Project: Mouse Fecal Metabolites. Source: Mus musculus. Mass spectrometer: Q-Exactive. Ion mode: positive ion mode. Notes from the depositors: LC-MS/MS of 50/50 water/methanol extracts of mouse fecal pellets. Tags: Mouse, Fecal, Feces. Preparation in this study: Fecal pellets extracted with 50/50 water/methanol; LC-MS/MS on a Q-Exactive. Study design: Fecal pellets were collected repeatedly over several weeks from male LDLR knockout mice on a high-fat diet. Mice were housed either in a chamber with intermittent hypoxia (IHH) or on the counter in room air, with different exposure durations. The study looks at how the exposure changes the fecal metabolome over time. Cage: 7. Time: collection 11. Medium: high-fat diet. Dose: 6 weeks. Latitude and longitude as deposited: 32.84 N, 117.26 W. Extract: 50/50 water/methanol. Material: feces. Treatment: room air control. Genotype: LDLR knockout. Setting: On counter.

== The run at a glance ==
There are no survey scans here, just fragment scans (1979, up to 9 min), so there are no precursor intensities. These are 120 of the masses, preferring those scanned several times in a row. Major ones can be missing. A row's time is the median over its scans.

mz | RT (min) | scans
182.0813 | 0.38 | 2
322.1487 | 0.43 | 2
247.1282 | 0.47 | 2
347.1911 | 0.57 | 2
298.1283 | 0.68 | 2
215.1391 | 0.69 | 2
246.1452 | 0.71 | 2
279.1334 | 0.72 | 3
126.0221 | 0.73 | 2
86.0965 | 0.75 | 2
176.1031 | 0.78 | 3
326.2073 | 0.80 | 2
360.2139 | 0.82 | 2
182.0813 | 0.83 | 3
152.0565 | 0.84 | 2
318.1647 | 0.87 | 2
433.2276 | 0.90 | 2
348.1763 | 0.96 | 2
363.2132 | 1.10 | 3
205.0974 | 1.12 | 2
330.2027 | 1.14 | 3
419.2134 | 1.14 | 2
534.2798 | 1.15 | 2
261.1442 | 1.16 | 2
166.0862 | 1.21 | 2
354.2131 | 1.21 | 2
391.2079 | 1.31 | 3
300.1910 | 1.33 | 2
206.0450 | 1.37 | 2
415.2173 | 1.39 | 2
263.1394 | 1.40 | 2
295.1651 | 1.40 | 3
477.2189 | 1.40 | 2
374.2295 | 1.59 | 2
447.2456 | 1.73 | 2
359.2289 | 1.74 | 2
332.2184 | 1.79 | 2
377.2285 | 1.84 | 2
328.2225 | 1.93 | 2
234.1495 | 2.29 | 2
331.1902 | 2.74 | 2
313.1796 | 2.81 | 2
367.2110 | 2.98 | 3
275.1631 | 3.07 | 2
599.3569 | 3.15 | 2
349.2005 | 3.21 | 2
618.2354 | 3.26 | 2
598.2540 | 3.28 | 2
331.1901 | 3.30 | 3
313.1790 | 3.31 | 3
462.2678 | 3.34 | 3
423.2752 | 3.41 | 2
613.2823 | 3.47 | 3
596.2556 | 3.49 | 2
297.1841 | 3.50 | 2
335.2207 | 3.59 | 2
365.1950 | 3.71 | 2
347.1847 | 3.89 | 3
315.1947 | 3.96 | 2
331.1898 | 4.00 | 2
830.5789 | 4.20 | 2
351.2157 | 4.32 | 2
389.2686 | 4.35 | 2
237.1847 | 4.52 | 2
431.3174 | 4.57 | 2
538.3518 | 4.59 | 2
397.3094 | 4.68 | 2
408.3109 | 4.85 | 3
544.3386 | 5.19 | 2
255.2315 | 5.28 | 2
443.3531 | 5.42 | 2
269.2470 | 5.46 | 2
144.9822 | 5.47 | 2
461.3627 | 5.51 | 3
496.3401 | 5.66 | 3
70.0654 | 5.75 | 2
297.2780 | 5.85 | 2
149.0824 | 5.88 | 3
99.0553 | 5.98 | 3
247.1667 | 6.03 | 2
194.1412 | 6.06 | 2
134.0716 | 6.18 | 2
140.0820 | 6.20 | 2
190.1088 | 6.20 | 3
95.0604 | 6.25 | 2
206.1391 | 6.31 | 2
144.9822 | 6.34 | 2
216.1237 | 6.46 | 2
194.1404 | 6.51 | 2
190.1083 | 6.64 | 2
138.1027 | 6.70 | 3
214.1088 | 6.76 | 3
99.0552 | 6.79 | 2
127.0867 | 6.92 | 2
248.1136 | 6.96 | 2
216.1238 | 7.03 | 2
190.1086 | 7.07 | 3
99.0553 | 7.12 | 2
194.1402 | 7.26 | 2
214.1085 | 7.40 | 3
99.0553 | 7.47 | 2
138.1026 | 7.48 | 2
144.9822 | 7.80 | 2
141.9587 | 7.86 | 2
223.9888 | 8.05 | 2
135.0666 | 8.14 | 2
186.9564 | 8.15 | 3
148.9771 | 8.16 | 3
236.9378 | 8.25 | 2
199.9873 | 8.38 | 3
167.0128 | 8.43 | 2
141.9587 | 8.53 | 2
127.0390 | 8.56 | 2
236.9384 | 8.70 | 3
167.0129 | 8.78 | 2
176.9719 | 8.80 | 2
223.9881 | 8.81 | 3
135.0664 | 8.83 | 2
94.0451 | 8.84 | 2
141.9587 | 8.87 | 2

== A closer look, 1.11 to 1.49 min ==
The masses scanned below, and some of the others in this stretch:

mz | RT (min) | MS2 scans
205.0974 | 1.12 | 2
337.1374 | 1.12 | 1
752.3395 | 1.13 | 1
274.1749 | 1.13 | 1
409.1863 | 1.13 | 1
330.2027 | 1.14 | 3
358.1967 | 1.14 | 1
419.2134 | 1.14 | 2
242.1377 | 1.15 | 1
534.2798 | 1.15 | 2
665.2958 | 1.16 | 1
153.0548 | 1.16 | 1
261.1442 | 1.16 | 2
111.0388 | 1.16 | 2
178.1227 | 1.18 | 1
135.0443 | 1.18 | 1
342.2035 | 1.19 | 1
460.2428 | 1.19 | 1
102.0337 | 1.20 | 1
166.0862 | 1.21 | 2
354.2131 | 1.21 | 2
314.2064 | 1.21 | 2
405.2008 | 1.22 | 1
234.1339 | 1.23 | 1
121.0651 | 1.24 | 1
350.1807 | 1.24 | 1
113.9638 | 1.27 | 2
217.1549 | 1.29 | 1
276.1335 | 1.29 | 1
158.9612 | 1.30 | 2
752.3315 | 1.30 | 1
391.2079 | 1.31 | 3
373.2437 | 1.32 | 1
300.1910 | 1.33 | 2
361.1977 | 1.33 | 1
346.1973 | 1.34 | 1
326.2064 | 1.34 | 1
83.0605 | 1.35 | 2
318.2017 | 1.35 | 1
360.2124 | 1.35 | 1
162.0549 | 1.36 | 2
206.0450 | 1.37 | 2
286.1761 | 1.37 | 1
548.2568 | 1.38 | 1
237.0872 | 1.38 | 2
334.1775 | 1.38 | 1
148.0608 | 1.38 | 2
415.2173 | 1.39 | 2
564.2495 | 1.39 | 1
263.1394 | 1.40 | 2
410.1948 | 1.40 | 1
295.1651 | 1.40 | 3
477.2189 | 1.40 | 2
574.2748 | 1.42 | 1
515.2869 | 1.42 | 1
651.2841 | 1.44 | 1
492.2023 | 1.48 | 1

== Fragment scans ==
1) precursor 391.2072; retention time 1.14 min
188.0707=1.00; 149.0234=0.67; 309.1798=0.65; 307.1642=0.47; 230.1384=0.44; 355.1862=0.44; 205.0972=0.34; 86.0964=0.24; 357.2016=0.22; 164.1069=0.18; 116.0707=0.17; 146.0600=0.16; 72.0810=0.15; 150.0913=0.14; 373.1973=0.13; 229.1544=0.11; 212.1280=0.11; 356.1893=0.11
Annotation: C17H31N2O8+; most likely C17H30N2O8 as [M+H]+. No structure assigned.

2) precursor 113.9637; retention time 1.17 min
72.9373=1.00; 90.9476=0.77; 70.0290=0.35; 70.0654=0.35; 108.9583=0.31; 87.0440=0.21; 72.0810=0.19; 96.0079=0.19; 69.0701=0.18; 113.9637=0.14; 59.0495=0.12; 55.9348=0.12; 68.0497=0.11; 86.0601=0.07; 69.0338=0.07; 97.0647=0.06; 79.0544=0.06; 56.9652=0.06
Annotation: Reads as iron adduct ion (FeC2H4NO+).

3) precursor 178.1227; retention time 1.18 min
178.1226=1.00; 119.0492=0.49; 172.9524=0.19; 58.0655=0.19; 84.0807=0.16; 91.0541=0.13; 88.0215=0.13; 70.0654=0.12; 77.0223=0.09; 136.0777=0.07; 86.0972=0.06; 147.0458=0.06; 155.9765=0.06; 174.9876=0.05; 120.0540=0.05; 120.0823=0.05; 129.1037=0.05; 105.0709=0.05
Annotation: Assigned ions: 119.0492 C8H7O+, 58.0655 C3H8N+. The ion is C11H16NO+. Likely class: Benzene and substituted derivatives.
Ranked candidates for C11H16NO [M]+: 0.28 (2-formylphenyl)methyl-trimethylazanium, C[N+](C)(C)Cc1ccccc1C=O; 0.22 (3-formylphenyl)methyl-trimethylazanium, C[N+](C)(C)Cc1cccc(C=O)c1; 0.10 trimethyl(phenacyl)azanium, C[N+](C)(C)CC(=O)c1ccccc1; 0.40 something else

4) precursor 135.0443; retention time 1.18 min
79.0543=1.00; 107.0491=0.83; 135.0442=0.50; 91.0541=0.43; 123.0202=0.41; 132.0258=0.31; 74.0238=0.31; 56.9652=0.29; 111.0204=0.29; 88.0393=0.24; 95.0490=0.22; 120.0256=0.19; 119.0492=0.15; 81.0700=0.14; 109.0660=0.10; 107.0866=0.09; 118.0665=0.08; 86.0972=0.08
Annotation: Neutral losses: CO to 107.0491, CO2 to 91.0541. Fragment formulas: 107.0491 C7H7O+, 91.0541 C7H7+, 79.0543 C6H7+. C8H7O2+; most likely C8H6O2 as [M+H]+. No structure assigned.
Ranked candidates for C8H6O2 [M+H]+: 0.05 4-(oxiran-2-ylidene)cyclohexa-2,5-dien-1-one, O=C1C=CC(=C2CO2)C=C1; 0.04 Phthalide, O=C1OCc2ccccc21; 0.03 4H-1-benzofuran-5-one, O=C1C=Cc2occc2C1; 0.88 something else

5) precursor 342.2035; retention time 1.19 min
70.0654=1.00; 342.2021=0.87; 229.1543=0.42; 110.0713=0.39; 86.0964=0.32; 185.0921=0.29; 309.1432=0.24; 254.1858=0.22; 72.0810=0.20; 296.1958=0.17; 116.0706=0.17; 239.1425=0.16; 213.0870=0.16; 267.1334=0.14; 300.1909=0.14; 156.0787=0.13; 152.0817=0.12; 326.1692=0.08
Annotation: Assigned product ions: 254.1858 C13H24N3O2+, 229.1543 C11H21N2O3+, 185.0921 C8H13N2O3+, 110.0713 C5H8N3+, 86.0964 C5H12N+, 70.0654 C4H8N+. C16H28N3O5+; most likely C16H27N3O5 as [M+H]+. No structure assigned.

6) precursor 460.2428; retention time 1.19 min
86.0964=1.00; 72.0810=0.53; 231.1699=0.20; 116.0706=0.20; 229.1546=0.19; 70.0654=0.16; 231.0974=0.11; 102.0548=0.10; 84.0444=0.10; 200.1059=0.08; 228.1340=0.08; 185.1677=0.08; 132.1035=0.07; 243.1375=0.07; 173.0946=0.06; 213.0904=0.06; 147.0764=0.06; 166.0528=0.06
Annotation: Best ion formula, uncertain: C19H34N5O8+. This scan alone may not settle the call.

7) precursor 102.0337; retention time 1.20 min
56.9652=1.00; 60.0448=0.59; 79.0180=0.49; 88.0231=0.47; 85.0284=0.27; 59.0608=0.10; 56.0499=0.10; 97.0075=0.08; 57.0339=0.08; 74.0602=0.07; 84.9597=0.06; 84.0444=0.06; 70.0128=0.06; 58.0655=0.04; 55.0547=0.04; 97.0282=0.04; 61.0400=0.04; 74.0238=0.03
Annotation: Unassigned.

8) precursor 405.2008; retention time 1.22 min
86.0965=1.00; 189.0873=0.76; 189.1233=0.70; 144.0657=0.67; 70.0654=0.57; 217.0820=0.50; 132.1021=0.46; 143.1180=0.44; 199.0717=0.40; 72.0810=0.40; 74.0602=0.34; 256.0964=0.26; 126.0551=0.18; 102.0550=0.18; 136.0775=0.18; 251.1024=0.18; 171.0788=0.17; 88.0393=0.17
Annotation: Assigned product ions: 189.0873 C7H13N2O4+, 86.0965 C5H12N+. C16H29N4O8+; most likely C16H28N4O8 as [M+H]+. No structure assigned.

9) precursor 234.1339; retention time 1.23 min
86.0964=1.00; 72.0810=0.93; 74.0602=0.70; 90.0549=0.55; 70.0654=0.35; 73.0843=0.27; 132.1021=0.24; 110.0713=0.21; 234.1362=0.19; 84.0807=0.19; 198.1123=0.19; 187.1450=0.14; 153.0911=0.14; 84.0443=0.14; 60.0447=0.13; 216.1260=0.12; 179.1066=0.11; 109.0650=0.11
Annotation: Assigned ions: 90.0549 C3H8NO2+, 86.0964 C5H12N+, 74.0602 C3H8NO+, 72.0810 C4H10N+. C10H20NO5+; most likely C10H19NO5 as [M+H]+. No structure assigned.

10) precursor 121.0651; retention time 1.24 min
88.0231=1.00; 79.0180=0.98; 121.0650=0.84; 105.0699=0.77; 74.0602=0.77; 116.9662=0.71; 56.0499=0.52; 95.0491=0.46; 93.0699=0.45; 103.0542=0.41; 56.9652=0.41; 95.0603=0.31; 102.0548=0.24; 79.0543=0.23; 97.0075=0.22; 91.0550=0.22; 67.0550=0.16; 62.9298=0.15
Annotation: Neutral losses: H2O to 103.0542, CO to 93.0699, C2H2O to 79.0543, C3H6 to 79.0180. Fragments with one fitting formula: 105.0699 C8H9+, 103.0542 C8H7+, 93.0699 C7H9+, 79.0543 C6H7+, 79.0180 C5H3O+.

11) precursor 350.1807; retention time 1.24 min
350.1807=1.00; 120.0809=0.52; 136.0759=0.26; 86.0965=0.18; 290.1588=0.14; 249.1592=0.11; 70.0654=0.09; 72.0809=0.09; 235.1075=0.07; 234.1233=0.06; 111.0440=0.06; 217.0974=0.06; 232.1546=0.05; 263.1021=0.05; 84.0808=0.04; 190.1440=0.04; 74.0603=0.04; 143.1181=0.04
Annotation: Neutral losses: C2H4O2 to 290.1588. Fragment formulas: 290.1588 C13H24NO6+, 136.0759 C8H10NO+, 120.0809 C8H10N+, 86.0965 C5H12N+. Best ion formula, uncertain: C15H28NO8+.

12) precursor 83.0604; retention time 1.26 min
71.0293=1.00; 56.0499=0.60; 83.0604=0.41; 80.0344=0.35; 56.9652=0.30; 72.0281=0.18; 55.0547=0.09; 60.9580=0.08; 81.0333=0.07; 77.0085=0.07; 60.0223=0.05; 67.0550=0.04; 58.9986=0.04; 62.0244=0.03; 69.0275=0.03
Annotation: Neutral losses: HCN to 56.0499. Best ion formula, uncertain: C4H7N2+. The call may need more than this one scan. Some main peaks are unassigned, so the spectrum may be mixed.

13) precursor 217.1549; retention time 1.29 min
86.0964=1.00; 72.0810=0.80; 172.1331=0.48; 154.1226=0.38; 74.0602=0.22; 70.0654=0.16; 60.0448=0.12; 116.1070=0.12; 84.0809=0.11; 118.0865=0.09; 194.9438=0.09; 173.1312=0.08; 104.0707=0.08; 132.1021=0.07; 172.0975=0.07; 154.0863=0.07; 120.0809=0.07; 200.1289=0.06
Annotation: Peaks explained: 172.1331 C9H18NO2+, 154.1226 C9H16NO+, 86.0964 C5H12N+, 72.0810 C4H10N+. C10H21N2O3+; most likely C10H20N2O3 as [M+H]+. No structure assigned.

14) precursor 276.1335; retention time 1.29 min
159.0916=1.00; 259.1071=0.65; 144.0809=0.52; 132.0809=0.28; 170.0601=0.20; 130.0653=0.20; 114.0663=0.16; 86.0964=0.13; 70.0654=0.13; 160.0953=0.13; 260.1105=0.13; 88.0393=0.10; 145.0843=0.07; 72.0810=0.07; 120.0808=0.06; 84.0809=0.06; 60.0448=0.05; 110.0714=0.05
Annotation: Neutral losses: NH3 to 259.1071. Peaks explained: 259.1071 C14H15N2O3+, 159.0916 C10H11N2+, 144.0809 C10H10N+. Tentatively tryptophylalanine, CC(NC(=O)C(N)Cc1c[nH]c2ccccc12)C(=O)O or a related isomer (C14H17N3O3, [M+H]+). Likely class: Carboxylic acids and derivatives.

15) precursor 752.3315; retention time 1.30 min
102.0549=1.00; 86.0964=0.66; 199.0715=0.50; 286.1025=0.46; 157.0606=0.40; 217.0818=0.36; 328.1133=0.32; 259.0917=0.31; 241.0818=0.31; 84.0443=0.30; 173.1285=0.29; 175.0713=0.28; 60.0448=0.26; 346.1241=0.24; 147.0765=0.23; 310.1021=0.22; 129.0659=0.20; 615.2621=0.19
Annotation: Fragments: 199.0715 C8H11N2O4+, 102.0549 C4H8NO2+, 86.0964 C5H12N+. Best ion formula, uncertain: C29H50N7O16+.

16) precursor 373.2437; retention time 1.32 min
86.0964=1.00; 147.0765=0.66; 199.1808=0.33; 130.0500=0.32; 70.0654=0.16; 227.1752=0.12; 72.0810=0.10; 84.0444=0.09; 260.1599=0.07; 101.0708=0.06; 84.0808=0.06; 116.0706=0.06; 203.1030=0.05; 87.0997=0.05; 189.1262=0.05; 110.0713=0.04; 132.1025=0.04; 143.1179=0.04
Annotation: Fragments: 199.1808 C11H23N2O+, 147.0765 C5H11N2O3+, 130.0500 C5H8NO3+, 86.0964 C5H12N+. Tentatively Ile-Ile-Gln, CCC(C)C(N)C(=O)NC(C(=O)NC(CCC(N)=O)C(=O)O)C(C)CC or a related isomer (C17H32N4O5, [M+H]+).
Ranked candidates for C17H32N4O5 [M+H]+: 0.12 Ile-Ile-Gln, CCC(C)C(N)C(=O)NC(C(=O)NC(CCC(N)=O)C(=O)O)C(C)CC; 0.04 Ile-Leu-Gln, CCC(C)C(N)C(=O)NC(CC(C)C)C(=O)NC(CCC(N)=O)C(=O)O; 0.03 Leu-Leu-Gln, CC(C)CC(N)C(=O)NC(CC(C)C)C(=O)NC(CCC(N)=O)C(=O)O; 0.81 something else

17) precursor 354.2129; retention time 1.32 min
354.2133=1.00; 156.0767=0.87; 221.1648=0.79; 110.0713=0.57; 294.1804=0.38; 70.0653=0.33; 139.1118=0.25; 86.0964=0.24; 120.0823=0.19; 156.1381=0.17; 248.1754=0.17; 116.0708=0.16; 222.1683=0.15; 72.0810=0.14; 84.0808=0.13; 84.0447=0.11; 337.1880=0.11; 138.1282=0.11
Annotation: Neutral losses: NH3 to 337.1880. Peaks explained: 294.1804 C15H24N3O3+, 221.1648 C13H21N2O+, 156.0767 C6H10N3O2+, 110.0713 C5H8N3+. C16H28N5O4+; most likely C16H27N5O4 as [M+H]+. No structure assigned.

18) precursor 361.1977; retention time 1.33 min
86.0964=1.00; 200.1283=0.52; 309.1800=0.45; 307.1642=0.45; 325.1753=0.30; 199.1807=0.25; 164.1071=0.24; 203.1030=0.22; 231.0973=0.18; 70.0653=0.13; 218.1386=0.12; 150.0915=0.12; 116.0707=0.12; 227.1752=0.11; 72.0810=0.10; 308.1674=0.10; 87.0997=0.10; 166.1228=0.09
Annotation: Neutral losses: 2 H2O to 325.1753. Assigned ions: 307.1642 C16H23N2O4+, 200.1283 C10H18NO3+, 86.0964 C5H12N+. C16H29N2O7+; most likely C16H28N2O7 as [M+H]+. No structure assigned.

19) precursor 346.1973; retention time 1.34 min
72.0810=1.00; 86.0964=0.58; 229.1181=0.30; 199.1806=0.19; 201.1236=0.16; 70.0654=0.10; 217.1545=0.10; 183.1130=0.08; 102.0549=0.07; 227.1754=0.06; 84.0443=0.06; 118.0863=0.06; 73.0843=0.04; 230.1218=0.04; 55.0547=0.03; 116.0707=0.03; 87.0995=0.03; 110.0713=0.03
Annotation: C15H28N3O6+; most likely C15H27N3O6 as [M+H]+. No structure assigned.

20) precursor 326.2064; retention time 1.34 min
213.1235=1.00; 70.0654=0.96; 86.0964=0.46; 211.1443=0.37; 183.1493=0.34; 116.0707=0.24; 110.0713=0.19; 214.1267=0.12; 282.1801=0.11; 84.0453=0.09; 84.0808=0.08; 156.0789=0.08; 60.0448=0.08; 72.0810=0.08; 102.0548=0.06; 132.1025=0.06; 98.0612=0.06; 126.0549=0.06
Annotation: Fragment formulas: 213.1235 C10H17N2O3+, 211.1443 C11H19N2O2+, 86.0964 C5H12N+, 70.0654 C4H8N+. Tentatively Ile-Pro-Pro, CCC(C)C(N)C(=O)N1CCCC1C(=O)N1CCCC1C(=O)O or a related isomer (C16H27N3O4, [M+H]+).

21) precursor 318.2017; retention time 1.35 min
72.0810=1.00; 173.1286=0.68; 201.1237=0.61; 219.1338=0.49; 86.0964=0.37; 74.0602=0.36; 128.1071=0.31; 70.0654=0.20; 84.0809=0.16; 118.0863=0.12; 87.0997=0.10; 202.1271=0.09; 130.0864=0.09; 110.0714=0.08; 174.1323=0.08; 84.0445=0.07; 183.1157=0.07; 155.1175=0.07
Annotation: Peaks explained: 201.1237 C9H17N2O3+, 173.1286 C8H17N2O2+, 72.0810 C4H10N+. C14H28N3O5+; most likely C14H27N3O5 as [M+H]+. No structure assigned.
Ranked candidates for C14H27N3O5 [M+H]+: 0.49 Val-Thr-Val, CC(C)C(N)C(=O)NC(C(=O)NC(C(=O)O)C(C)C)C(C)O; 0.51 something else

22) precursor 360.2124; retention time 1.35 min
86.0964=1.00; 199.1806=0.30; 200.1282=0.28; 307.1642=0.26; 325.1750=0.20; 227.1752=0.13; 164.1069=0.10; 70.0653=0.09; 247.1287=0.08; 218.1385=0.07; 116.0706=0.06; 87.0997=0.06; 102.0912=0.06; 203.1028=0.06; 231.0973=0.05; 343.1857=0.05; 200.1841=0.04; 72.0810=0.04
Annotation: Neutral losses: H2O + NH3 to 325.1750. Assigned product ions: 199.1806 C11H23N2O+, 86.0964 C5H12N+. Tentatively Leu-Leu-Asp, CC(C)CC(N)C(=O)NC(CC(C)C)C(=O)NC(CC(=O)O)C(=O)O or a related isomer (C16H29N3O6, [M+H]+).
Ranked candidates for C16H29N3O6 [M+H]+: 0.30 Leu-Leu-Asp, CC(C)CC(N)C(=O)NC(CC(C)C)C(=O)NC(CC(=O)O)C(=O)O; 0.07 Leu-Ile-Asp, CCC(C)C(NC(=O)C(N)CC(C)C)C(=O)NC(CC(=O)O)C(=O)O; 0.05 Ile-Leu-Asp, CCC(C)C(N)C(=O)NC(CC(C)C)C(=O)NC(CC(=O)O)C(=O)O; 0.05 Ile-Ile-Asp, CCC(C)C(N)C(=O)NC(C(=O)NC(CC(=O)O)C(=O)O)C(C)CC; 0.53 something else

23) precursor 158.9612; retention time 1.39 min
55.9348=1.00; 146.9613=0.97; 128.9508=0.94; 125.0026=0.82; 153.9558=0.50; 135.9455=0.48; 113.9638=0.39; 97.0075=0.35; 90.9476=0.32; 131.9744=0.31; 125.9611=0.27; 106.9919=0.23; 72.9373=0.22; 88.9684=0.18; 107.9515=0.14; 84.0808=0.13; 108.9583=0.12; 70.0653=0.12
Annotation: Likely inorganic or metal-containing ion.

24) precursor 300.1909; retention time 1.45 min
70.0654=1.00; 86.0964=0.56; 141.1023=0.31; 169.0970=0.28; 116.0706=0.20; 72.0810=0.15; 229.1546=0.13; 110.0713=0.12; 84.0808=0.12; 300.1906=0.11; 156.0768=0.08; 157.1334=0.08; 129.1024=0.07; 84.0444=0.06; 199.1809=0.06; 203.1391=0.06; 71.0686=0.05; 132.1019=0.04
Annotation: Appears at about the same time as scan 21, and the two masses fit one molecule, C14H27N3O5, as [M+H]+ there and [M+H-H2O]+ here. That would make the ion C14H26N3O4+.
Ranked candidates for C14H25N3O4 [M+H]+: 0.18 Ala-Ile-Pro, CCC(C)C(NC(=O)C(C)N)C(=O)N1CCCC1C(=O)O; 0.07 Ile-Ala-Pro, CCC(C)C(N)C(=O)NC(C)C(=O)N1CCCC1C(=O)O; 0.06 Leu-Ala-Pro, CC(C)CC(N)C(=O)NC(C)C(=O)N1CCCC1C(=O)O; 0.69 something else

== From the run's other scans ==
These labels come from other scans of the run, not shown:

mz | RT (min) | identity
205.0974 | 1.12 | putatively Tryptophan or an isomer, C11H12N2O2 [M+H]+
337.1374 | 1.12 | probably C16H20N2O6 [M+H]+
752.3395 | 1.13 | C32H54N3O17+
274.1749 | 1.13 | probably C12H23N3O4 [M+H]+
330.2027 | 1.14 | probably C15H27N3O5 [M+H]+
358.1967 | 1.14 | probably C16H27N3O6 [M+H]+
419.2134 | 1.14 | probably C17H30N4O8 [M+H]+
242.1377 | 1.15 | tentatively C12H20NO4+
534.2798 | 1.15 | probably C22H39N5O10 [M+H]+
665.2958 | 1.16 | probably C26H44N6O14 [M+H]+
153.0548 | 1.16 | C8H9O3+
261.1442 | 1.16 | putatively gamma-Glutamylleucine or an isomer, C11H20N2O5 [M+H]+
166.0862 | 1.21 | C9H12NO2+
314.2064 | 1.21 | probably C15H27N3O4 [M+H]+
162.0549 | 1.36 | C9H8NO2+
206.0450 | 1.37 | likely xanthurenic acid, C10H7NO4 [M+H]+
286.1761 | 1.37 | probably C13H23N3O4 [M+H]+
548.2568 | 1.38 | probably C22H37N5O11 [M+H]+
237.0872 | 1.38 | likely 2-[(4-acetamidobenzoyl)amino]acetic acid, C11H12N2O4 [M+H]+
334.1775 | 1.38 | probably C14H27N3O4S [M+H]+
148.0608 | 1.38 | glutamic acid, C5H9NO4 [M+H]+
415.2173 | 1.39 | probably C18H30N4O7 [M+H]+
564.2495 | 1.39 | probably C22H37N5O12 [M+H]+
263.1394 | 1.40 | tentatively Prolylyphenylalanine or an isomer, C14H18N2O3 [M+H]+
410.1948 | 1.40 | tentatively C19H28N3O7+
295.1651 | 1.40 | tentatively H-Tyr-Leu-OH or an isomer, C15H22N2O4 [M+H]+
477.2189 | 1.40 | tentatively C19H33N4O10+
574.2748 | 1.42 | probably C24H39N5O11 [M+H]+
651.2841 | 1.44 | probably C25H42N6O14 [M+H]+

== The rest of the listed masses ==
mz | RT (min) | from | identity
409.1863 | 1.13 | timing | probably [2M+H]+ of the molecule that gives 205.0974 (putatively Tryptophan or an isomer)
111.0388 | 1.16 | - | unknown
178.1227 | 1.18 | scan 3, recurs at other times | C11H16NO+ (perhaps background, or a peak's tail)
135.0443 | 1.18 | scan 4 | probably C8H6O2 [M+H]+
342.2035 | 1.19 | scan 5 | probably C16H27N3O5 [M+H]+
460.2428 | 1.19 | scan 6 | tentatively C19H34N5O8+
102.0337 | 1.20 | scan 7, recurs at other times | unknown (perhaps background, or a peak's tail)
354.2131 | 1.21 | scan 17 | probably C16H27N5O4 [M+H]+
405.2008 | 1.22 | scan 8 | probably C16H28N4O8 [M+H]+
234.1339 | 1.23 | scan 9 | probably C10H19NO5 [M+H]+
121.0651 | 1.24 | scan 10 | unknown
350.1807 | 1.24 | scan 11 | tentatively C15H28NO8+
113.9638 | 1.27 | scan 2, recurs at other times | probably an iron adduct ion (perhaps background, or a peak's tail)
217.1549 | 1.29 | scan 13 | probably C10H20N2O3 [M+H]+
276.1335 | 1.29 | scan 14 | tentatively tryptophylalanine or an isomer, C14H17N3O3 [M+H]+
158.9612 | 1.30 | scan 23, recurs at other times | probably an inorganic or metal-containing ion (perhaps background, or a peak's tail)
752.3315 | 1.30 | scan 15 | tentatively C29H50N7O16+
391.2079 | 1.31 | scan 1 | probably C17H30N2O8 [M+H]+
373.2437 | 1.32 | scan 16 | tentatively Ile-Ile-Gln or an isomer, C17H32N4O5 [M+H]+
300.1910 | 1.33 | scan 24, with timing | probably [M+H-H2O]+ of the molecule that gives 318.2017 (C14H27N3O5)
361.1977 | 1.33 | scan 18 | probably C16H28N2O7 [M+H]+
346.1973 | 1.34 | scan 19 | probably C15H27N3O6 [M+H]+
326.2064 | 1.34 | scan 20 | tentatively Ile-Pro-Pro or an isomer, C16H27N3O4 [M+H]+
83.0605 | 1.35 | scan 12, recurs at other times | tentatively C4H7N2+ (the spectrum may be mixed) (perhaps background, or a peak's tail)
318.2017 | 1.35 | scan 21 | probably C14H27N3O5 [M+H]+
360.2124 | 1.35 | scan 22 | tentatively Leu-Leu-Asp or an isomer, C16H29N3O6 [M+H]+
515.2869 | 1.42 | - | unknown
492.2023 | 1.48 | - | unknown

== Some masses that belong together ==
- At 1.12 min, 2 masses probably come from one molecule, putatively Tryptophan or an isomer (C11H12N2O2): 205.0974 [M+H]+ and 409.1863 [2M+H]+.
- At 1.35 min, 2 masses probably come from one molecule, C14H27N3O5: 318.2017 [M+H]+ and 300.1910 [M+H-H2O]+.